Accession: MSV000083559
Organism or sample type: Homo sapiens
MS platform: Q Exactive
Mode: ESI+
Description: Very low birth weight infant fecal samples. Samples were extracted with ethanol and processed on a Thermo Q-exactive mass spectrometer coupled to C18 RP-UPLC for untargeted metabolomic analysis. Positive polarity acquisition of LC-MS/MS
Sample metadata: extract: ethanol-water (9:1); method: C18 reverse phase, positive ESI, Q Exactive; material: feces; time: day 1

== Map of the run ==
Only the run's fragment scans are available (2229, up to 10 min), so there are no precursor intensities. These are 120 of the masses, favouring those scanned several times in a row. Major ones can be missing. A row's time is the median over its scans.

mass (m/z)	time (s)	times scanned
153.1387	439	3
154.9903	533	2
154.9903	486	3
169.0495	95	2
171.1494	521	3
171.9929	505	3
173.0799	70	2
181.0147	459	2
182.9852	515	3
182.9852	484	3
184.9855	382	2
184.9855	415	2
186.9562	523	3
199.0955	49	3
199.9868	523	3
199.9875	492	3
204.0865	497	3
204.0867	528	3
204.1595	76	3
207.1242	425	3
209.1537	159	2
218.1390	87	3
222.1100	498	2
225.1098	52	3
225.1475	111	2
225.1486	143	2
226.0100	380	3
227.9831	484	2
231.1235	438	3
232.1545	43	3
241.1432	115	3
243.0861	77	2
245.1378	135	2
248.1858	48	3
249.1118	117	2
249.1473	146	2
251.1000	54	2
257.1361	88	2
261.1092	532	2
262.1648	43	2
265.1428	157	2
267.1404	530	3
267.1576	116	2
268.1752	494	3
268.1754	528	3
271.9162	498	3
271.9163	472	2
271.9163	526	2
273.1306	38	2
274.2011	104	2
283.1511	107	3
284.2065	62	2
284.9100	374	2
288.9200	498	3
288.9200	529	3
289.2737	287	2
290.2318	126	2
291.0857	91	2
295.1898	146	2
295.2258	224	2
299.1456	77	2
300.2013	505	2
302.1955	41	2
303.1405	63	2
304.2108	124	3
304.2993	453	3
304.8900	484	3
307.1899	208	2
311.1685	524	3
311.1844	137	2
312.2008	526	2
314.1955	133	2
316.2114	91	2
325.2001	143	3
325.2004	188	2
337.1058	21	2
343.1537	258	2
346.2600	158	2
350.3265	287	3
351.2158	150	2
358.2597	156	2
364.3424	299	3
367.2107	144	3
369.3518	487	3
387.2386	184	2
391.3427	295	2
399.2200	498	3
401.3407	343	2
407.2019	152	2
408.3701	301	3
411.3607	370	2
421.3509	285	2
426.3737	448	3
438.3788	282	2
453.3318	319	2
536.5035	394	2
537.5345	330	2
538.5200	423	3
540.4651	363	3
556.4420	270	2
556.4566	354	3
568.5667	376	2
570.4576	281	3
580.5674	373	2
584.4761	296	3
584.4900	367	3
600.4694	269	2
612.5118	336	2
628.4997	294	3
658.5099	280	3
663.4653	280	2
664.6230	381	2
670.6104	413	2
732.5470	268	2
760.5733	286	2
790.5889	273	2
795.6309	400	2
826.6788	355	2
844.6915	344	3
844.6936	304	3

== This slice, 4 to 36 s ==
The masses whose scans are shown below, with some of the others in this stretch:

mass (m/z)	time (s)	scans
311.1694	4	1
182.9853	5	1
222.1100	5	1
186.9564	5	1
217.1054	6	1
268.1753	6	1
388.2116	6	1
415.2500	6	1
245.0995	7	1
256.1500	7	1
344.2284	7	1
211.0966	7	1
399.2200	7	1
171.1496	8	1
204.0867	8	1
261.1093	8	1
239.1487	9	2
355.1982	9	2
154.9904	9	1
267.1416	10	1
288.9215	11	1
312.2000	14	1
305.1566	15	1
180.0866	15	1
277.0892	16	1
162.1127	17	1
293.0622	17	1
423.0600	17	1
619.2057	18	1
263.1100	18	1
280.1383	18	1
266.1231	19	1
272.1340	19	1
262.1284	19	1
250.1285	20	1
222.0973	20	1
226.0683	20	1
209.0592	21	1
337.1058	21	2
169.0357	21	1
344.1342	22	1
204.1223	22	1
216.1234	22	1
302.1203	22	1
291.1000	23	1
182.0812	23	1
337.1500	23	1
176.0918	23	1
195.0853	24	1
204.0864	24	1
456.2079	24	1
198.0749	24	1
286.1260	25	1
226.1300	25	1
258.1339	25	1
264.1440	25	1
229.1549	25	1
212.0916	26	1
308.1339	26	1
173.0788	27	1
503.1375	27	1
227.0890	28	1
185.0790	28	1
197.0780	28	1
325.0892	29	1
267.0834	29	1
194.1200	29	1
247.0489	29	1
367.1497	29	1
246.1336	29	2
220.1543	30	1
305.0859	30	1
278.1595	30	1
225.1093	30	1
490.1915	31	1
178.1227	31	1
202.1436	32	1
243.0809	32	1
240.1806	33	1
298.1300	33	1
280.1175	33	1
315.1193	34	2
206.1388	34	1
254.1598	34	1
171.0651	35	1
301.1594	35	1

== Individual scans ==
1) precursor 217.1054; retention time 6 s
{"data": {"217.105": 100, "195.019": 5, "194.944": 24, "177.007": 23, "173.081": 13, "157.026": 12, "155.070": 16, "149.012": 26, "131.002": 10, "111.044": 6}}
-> Not annotated.

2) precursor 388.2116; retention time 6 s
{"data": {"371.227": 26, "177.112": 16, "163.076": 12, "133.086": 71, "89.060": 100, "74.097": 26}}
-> Best ion formula, uncertain: C22H30NO5+.
Peak assignments:
  74.097: C4H12N+
  163.076: C10H11O2+

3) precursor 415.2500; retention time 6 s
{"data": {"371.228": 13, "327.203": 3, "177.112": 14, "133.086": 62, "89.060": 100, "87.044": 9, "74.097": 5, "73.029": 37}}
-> Fragments with one fitting formula: 89.060 C4H9O2+, 87.044 C4H7O2+, 74.097 C4H12N+, 73.029 C3H5O2+. Often a marker: 89.060 (polyethylene glycol unit); isomers are possible.

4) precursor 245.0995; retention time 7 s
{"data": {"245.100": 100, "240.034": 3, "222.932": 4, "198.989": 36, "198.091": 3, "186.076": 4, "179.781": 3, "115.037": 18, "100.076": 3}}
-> Best ion formula, uncertain: C9H18NaO6+. A better scan would help confirm this.

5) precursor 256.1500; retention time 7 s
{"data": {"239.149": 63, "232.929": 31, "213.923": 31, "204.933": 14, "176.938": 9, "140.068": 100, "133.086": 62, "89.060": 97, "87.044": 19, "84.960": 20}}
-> Fragments with one fitting formula: 89.060 C4H9O2+. Often a marker: 89.060 (polyethylene glycol unit); isomers are possible.

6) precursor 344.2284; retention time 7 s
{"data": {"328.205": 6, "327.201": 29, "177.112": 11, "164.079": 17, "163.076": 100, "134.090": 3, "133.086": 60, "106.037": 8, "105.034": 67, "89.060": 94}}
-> Likely heptaethylene glycol, OCCOCCOCCOCCOCCOCCOCCO (C14H30O8, [M+NH4]+). Likely class: Organooxygen compounds.
Peak assignments:
  89.060: C4H9O2+
  105.034: C7H5O+
  133.086: C6H13O3+
  163.076: C10H11O2+
  177.112: C8H17O4+
  327.201: C14H31O8+ (NH3 lost)
Possible structures for C14H30O8 [M+NH4]+ (probability):
  heptaethylene glycol, OCCOCCOCCOCCOCCOCCOCCO, p=89%
  none of these, p=11%

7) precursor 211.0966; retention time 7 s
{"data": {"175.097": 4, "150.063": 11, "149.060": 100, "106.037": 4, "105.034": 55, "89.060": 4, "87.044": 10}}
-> [M+H]+ of C11H14O4; a weak lead is 2-(2-Hydroxyethoxy)ethyl benzoate, O=C(OCCOCCO)c1ccccc1 or something close to it. Likely class: Benzene and substituted derivatives.
Peak assignments:
  87.044: C4H7O2+
  89.060: C4H9O2+
  105.034: C7H5O+
  149.060: C9H9O2+ (C2H6O2 lost)
Possible structures for C11H14O4 [M+H]+ (probability):
  2-(2-Hydroxyethoxy)ethyl benzoate, O=C(OCCOCCO)c1ccccc1, p=44%
  none of these, p=56%

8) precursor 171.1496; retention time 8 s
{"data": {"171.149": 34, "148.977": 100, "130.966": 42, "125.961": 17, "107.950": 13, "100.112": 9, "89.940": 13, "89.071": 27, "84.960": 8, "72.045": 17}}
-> Best ion formula, uncertain: C9H19N2O+. Some main peaks are unassigned, so the spectrum may be mixed.

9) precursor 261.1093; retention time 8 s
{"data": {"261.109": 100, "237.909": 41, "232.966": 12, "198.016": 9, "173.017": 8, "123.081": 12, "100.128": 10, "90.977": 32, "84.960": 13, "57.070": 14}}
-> Likely inorganic or metal-containing ion. A better scan would help confirm this.

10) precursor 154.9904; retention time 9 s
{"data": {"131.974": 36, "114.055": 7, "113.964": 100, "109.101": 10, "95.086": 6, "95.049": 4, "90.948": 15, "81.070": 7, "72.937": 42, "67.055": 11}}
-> Likely inorganic or metal-containing ion.

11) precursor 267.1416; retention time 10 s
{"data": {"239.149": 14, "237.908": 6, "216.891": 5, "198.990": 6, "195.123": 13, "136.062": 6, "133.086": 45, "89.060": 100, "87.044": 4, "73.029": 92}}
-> Best ion formula, uncertain: C11H23O7+. A better scan would help confirm this.
Peak assignments:
  73.029: C3H5O2+
  87.044: C4H7O2+
  89.060: C4H9O2+
  133.086: C6H13O3+
  195.123: C8H19O5+ (C3H4O2 lost)
  239.149: C10H23O6+ (CO lost)
Possible structures for C11H22O7 [M+H]+ (probability):
  O=COCCOCCOCCOCCOCCO (in silico), p=14%
  none of these, p=86%

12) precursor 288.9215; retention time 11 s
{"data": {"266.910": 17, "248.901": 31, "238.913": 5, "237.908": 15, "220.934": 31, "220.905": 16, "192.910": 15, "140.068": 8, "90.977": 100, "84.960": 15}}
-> Likely inorganic or metal-containing ion.

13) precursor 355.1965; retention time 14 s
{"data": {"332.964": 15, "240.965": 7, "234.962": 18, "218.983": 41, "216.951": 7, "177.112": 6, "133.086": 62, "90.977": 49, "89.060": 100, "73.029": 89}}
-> Best ion formula, uncertain: C15H31O9+. This ion alone may not settle the call.
Peak assignments:
  73.029: C3H5O2+
  89.060: C4H9O2+
  133.086: C6H13O3+
  177.112: C8H17O4+

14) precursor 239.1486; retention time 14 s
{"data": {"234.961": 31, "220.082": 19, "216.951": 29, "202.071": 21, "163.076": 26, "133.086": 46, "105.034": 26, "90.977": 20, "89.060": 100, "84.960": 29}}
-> Best ion formula, uncertain: C10H23O6+. Possibly formed in the source.
Peak assignments:
  89.060: C4H9O2+
  105.034: C7H5O+
  133.086: C6H13O3+

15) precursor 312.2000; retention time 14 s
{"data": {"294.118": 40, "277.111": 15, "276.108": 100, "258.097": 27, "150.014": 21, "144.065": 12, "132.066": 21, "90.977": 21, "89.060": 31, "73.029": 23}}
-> Fragments with one fitting formula: 89.060 C4H9O2+, 73.029 C3H5O2+. Often a marker: 89.060 (polyethylene glycol unit); isomers are possible.

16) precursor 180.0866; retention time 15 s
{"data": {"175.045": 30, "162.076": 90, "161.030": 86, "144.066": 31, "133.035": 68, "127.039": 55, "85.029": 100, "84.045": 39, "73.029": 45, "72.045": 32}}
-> The ion is C6H14NO5+.
Peak assignments:
  72.045: C3H6NO+
  73.029: C3H5O2+
  84.045: C4H6NO+
  85.029: C4H5O2+
  127.039: C6H7O3+ (2 H2O + NH3 lost)
  144.066: C6H10NO3+ (2 H2O lost)
  162.076: C6H12NO4+ (H2O lost)
Possible structures for C6H13NO5 [M+H]+ (probability):
  Glucosamine, NC1C(O)OC(CO)C(O)C1O, p=23%
  2-amino-3,4,5,6-tetrahydroxyhexanal, NC(C=O)C(O)C(O)C(O)CO, p=9%
  2-amino-2,5-bis(hydroxymethyl)oxolane-3,4-diol, NC1(CO)OC(CO)C(O)C1O, p=9%
  none of these, p=59%

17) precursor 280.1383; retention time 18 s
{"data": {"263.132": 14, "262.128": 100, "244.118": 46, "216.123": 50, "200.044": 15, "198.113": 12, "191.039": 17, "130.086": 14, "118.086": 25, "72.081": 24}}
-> C11H22NO7+; most likely C11H21NO7 as [M+H]+. No structure assigned. Likely class: Carboxylic acids and derivatives.
Peak assignments:
  72.081: C4H10N+
  118.086: C5H12NO2+
  130.086: C6H12NO2+
  198.113: C10H16NO3+
  216.123: C10H18NO4+ (CH2O2 + H2O lost)
  244.118: C11H18NO5+ (2 H2O lost)
  262.128: C11H20NO6+ (H2O lost)
Possible structures for C11H21NO7 [M+H]+ (probability):
  N-(1-Deoxy-1-fructosyl)valine, CC(C)C(NCC1(O)OC(CO)C(O)C1O)C(=O)O, p=15%
  CC(C)C(NCC(=O)C(O)C(O)C(O)CO)C(=O)O, p=8%
  N-(1-deoxy-fructopyranos-1-yl)-valine betaine, CC(C)C(NCC1(O)OCC(O)C(O)C1O)C(=O)O, p=7%
  none of these, p=70%

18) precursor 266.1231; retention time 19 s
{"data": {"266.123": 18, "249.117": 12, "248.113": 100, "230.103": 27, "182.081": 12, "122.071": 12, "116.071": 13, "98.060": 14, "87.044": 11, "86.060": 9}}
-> C10H20NO7+; most likely C10H19NO7 as [M+H]+. No structure assigned. Likely class: Carboxylic acids and derivatives.
Peak assignments:
  86.060: C4H8NO+
  87.044: C4H7O2+
  98.060: C5H8NO+
  116.071: C5H10NO2+
  182.081: C9H12NO3+
  230.103: C10H16NO5+ (2 H2O lost)
  248.113: C10H18NO6+ (H2O lost)
  266.123: C10H20NO7+ precursor
Possible structures for C10H19NO7 [M+H]+ (probability):
  1-[(3-carboxypropyl)amino]-1-deoxy-fructofuranose, O=C(O)CCCNCC1(O)OC(CO)C(O)C1O, p=30%
  O=C(O)CCCNCC1(O)OCC(O)C(O)C1O, p=9%
  O=C(O)CCCNC1C(O)OC(CO)C(O)C1O, p=6%
  O=C(O)CCCNCC(=O)C(O)C(O)C(O)CO, p=4%
  O=C(O)CCCNCC1OC(O)(CO)C(O)C1O, p=3%
  none of these, p=48%

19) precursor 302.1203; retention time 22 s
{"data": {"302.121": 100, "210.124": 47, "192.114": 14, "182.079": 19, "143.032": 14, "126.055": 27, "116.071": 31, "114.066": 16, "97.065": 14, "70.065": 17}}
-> Appears at about the same time as scan 17, and the two masses fit one molecule, C11H21NO7, as [M+H]+ there and [M+Na]+ here. From this scan alone: Fragments with one fitting formula: 116.071 C5H10NO2+, 70.065 C4H8N+. Often a marker: 70.065 (proline immonium); isomers are possible. Formula candidates: C11H21NNaO7+, score 0.30.

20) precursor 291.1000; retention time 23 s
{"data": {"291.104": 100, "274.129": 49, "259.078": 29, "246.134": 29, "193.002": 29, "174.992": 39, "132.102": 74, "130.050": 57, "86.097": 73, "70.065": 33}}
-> Fragments with one fitting formula: 130.050 C5H8NO3+, 86.097 C5H12N+, 70.065 C4H8N+. Often a marker: 86.097 (leucine or isoleucine immonium), 70.065 (proline immonium); isomers are possible.

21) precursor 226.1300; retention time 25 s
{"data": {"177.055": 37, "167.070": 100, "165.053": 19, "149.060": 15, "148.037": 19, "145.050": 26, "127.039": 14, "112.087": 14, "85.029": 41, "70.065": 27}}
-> The ion is C8H20NO6+.

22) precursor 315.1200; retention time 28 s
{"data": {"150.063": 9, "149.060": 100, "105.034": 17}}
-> [M+H]+ of C18H18O5; a weak lead is Diethylene glycol dibenzoate, O=C(OCCOCCOC(=O)c1ccccc1)c1ccccc1 or something close to it. A better scan would help confirm this.
Peak assignments:
  105.034: C7H5O+
  149.060: C9H9O2+
Possible structures for C18H18O5 [M+H]+ (probability):
  Diethylene glycol dibenzoate, O=C(OCCOCCOC(=O)c1ccccc1)c1ccccc1, p=32%
  none of these, p=68%

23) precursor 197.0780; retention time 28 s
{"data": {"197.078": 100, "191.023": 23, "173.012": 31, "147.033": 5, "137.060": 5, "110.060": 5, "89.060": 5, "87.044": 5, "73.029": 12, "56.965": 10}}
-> Best ion formula, uncertain: C8H14NaO4+. A better scan would help confirm this.

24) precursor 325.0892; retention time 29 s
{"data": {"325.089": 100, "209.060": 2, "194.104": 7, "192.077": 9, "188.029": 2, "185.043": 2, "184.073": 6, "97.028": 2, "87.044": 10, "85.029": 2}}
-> Fragments with one fitting formula: 87.044 C4H7O2+, 85.029 C4H5O2+.

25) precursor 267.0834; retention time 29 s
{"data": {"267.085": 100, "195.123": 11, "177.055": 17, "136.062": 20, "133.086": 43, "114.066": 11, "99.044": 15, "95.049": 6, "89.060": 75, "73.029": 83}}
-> Best ion formula, uncertain: C11H16NaO6+. A better scan would help confirm this.
Peak assignments:
  73.029: C3H5O2+
  89.060: C4H9O2+
  95.049: C6H7O+
  99.044: C5H7O2+
  133.086: C6H13O3+
  177.055: C10H9O3+
  267.085: C11H16NaO6+ precursor

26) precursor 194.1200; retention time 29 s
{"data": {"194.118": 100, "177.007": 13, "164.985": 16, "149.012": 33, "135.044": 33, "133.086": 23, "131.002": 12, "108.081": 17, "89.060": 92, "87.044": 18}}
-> C11H16NO2+; most likely C11H15NO2 as [M+H]+. No structure assigned.
Peak assignments:
  87.044: C4H7O2+
  108.081: C7H10N+ (C4H6O2 lost)
  135.044: C8H7O2+ (C3H9N lost)
  194.118: C11H16NO2+ precursor

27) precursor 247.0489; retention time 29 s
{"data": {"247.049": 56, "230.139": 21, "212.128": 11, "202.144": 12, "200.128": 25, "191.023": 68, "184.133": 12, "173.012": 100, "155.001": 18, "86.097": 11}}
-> Likely metal adduct ion.

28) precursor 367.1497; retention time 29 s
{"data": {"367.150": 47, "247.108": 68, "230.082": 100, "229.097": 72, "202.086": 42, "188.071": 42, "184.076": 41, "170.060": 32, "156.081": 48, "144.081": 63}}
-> Formula candidates: C17H23N2O7+, score 0.90. The first would be C17H22N2O7 as [M+H]+. Under C17H23N2O7+: assigned ions: 247.108 C13H15N2O3+, 230.082 C13H12NO3+, 229.097 C13H13N2O2+, 202.086 C12H12NO2+, 188.071 C11H10NO2+, 184.076 C12H10NO+, 170.060 C11H8NO+, 156.081 C11H10N+, 144.081 C10H10N+. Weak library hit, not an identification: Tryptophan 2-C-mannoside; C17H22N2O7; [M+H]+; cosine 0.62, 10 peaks.

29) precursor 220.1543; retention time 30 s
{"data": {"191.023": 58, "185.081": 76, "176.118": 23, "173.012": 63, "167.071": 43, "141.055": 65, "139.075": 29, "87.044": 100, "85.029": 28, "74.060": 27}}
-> Best ion formula, uncertain: C10H22NO4+.

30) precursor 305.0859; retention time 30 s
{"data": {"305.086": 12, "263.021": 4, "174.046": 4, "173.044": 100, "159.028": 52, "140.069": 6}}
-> C11H14N4NaO5+; most likely C11H14N4O5 as [M+Na]+. No structure assigned.
Peak assignments:
  159.028: C5H4N4NaO+
  173.044: C6H6N4NaO+
  305.086: C11H14N4NaO5+ precursor
Possible structures for C11H14N4O5 [M+Na]+ (probability):
  1-Methylinosine, Cn1cnc2c(ncn2C2OC(CO)C(O)C2O)c1=O, p=7%
  6-O-methylinosine, COc1ncnc2c1ncn2C1OC(CO)C(O)C1O, p=3%
  none of these, p=90%

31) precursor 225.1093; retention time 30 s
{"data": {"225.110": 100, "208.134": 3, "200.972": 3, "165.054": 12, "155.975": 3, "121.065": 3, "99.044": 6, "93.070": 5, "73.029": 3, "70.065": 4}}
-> Fragments with one fitting formula: 73.029 C3H5O2+.

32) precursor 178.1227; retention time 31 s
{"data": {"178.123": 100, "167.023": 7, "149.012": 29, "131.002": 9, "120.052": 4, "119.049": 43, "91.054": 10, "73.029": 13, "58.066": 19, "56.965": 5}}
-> [M]+ of C11H16NO; a weak lead is trimethyl(phenacyl)azanium, C[N+](C)(C)CC(=O)c1ccccc1 or something close to it.
Peak assignments:
  58.066: C3H8N+
  91.054: C7H7+ (C4H9NO lost)
  119.049: C8H7O+ (C3H9N lost)
  178.123: C11H16NO+ precursor
Possible structures for C11H16NO [M]+ (probability):
  trimethyl(phenacyl)azanium, C[N+](C)(C)CC(=O)c1ccccc1, p=50%
  none of these, p=50%

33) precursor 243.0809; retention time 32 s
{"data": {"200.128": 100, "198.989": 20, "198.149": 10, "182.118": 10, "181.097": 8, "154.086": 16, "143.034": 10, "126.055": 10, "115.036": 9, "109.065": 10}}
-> No annotation.

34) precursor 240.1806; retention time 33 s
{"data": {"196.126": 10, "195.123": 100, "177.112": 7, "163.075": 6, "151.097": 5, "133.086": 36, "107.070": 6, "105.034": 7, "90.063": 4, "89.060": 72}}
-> Likely 3,6,9,12-Tetraoxatetradecan-1-ol, CCOCCOCCOCCOCCO (C10H22O5, [M+NH4]+).
Peak assignments:
  89.060: C4H9O2+
  107.070: C4H11O3+
  151.097: C6H15O4+ (C4H11NO lost)
  177.112: C8H17O4+
  195.123: C8H19O5+ (C2H7N lost)
Possible structures for C10H22O5 [M+NH4]+ (probability):
  3,6,9,12-Tetraoxatetradecan-1-ol, CCOCCOCCOCCOCCO, p=73%
  none of these, p=27%

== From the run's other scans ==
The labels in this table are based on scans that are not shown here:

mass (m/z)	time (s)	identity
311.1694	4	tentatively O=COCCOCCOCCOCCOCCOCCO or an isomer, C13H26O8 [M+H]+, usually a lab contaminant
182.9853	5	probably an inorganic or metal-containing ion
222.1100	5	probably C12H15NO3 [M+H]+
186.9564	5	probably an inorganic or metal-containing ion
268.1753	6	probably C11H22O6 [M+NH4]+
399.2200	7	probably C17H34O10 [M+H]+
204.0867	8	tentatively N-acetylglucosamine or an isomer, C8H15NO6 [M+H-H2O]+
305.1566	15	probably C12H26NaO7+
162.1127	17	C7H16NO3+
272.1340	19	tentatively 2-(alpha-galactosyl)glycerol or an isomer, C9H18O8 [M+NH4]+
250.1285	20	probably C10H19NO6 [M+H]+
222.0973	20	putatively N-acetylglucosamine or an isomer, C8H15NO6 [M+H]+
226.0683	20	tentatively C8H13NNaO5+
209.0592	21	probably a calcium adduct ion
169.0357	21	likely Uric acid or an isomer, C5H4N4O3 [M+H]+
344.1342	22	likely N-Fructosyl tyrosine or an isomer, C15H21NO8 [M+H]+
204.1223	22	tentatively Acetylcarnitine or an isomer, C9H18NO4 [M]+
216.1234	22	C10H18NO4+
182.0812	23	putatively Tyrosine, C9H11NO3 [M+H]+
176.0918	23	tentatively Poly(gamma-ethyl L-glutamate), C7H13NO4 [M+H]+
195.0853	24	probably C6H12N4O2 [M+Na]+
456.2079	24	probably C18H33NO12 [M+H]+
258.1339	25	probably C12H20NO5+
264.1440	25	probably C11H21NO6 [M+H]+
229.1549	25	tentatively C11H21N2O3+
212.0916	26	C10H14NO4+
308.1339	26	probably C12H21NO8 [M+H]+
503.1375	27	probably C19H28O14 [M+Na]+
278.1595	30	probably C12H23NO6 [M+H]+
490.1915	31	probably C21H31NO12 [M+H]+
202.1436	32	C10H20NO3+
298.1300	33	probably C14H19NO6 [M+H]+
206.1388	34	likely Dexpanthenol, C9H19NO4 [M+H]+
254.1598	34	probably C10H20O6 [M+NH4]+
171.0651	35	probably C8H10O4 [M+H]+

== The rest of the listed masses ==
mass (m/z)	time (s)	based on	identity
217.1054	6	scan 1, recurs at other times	unknown (perhaps background, or a peak's tail)
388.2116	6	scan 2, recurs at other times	tentatively C22H30NO5+ (perhaps background, or a peak's tail)
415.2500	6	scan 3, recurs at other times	unknown (perhaps background, or a peak's tail)
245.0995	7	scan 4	tentatively C9H18NaO6+
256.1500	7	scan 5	unknown
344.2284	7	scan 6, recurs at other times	likely heptaethylene glycol, C14H30O8 [M+NH4]+, usually a lab contaminant (perhaps background, or a peak's tail)
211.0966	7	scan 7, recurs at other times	tentatively 2-(2-Hydroxyethoxy)ethyl benzoate or an isomer, C11H14O4 [M+H]+, usually a lab contaminant (perhaps background, or a peak's tail)
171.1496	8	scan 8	tentatively C9H19N2O+ (the spectrum may be mixed)
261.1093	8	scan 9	probably an inorganic or metal-containing ion
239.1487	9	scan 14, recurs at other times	tentatively C10H23O6+ (perhaps background, or a peak's tail)
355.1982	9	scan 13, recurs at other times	tentatively C15H31O9+ (perhaps background, or a peak's tail)
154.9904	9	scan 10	probably an inorganic or metal-containing ion
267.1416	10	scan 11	tentatively C11H23O7+
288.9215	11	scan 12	probably an inorganic or metal-containing ion
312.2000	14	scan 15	unknown
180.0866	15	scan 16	C6H14NO5+
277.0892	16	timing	probably [M+Na]+ of the molecule that gives 272.1340 (tentatively 2-(alpha-galactosyl)glycerol or an isomer)
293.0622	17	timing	probably [M+K]+ of the molecule that gives 272.1340 (tentatively 2-(alpha-galactosyl)glycerol or an isomer)
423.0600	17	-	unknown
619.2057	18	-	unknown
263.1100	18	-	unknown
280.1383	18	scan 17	probably C11H21NO7 [M+H]+
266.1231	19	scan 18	probably C10H19NO7 [M+H]+
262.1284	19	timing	probably [M+H-H2O]+ of the molecule that gives 280.1383 (C11H21NO7)
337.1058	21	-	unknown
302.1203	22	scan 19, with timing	probably [M+Na]+ of the molecule that gives 280.1383 (C11H21NO7)
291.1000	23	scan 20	unknown
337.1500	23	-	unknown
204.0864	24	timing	probably [M+H-H2O]+ of the molecule that gives 222.0973 (putatively N-acetylglucosamine or an isomer)
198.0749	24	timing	probably [M+Na]+ of the molecule that gives 176.0918 (tentatively Poly(gamma-ethyl L-glutamate))
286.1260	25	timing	probably [M+Na]+ of the molecule that gives 264.1440 (C11H21NO6)
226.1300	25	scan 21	probably C8H20NO6+
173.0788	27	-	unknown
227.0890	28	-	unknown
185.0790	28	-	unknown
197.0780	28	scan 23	tentatively C8H14NaO4+
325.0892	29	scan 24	unknown
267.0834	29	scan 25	tentatively C11H16NaO6+
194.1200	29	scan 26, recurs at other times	probably C11H15NO2 [M+H]+ (perhaps background, or a peak's tail)
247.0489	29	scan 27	probably a metal adduct ion
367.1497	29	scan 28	unknown
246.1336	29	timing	probably [M+H-H2O]+ of the molecule that gives 264.1440 (C11H21NO6)
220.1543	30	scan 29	tentatively C10H22NO4+
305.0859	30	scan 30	probably C11H14N4O5 [M+Na]+
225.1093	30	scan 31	unknown
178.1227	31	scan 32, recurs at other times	tentatively trimethyl(phenacyl)azanium or an isomer, C11H16NO [M]+ (perhaps background, or a peak's tail)
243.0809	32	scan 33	unknown
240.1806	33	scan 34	likely 3,6,9,12-Tetraoxatetradecan-1-ol, C10H22O5 [M+NH4]+, usually a lab contaminant
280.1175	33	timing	probably [M+H-H2O]+ of the molecule that gives 298.1300 (C14H19NO6)
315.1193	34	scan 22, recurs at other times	tentatively Diethylene glycol dibenzoate or an isomer, C18H18O5 [M+H]+, usually a lab contaminant (perhaps background, or a peak's tail)
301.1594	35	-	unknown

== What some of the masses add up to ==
- At 18 s, 3 masses probably come from one molecule, C11H21NO7: 280.1383 [M+H]+, 302.1203 [M+Na]+ and 262.1284 [M+H-H2O]+.
- At 19 s, 3 masses probably come from one molecule, tentatively 2-(alpha-galactosyl)glycerol or an isomer (C9H18O8): 272.1340 [M+NH4]+, 277.0892 [M+Na]+ and 293.0622 [M+K]+.
- At 20 s, 2 masses probably come from one molecule, putatively N-acetylglucosamine or an isomer (C8H15NO6): 222.0973 [M+H]+ and 204.0864 [M+H-H2O]+.
- At 23 s, 2 masses probably come from one molecule, tentatively Poly(gamma-ethyl L-glutamate) (C7H13NO4): 176.0918 [M+H]+ and 198.0749 [M+Na]+.
- At 25 s, 3 masses probably come from one molecule, C11H21NO6: 264.1440 [M+H]+, 286.1260 [M+Na]+ and 246.1336 [M+H-H2O]+.
- At 33 s, 2 masses probably come from one molecule, C14H19NO6: 298.1300 [M+H]+ and 280.1175 [M+H-H2O]+.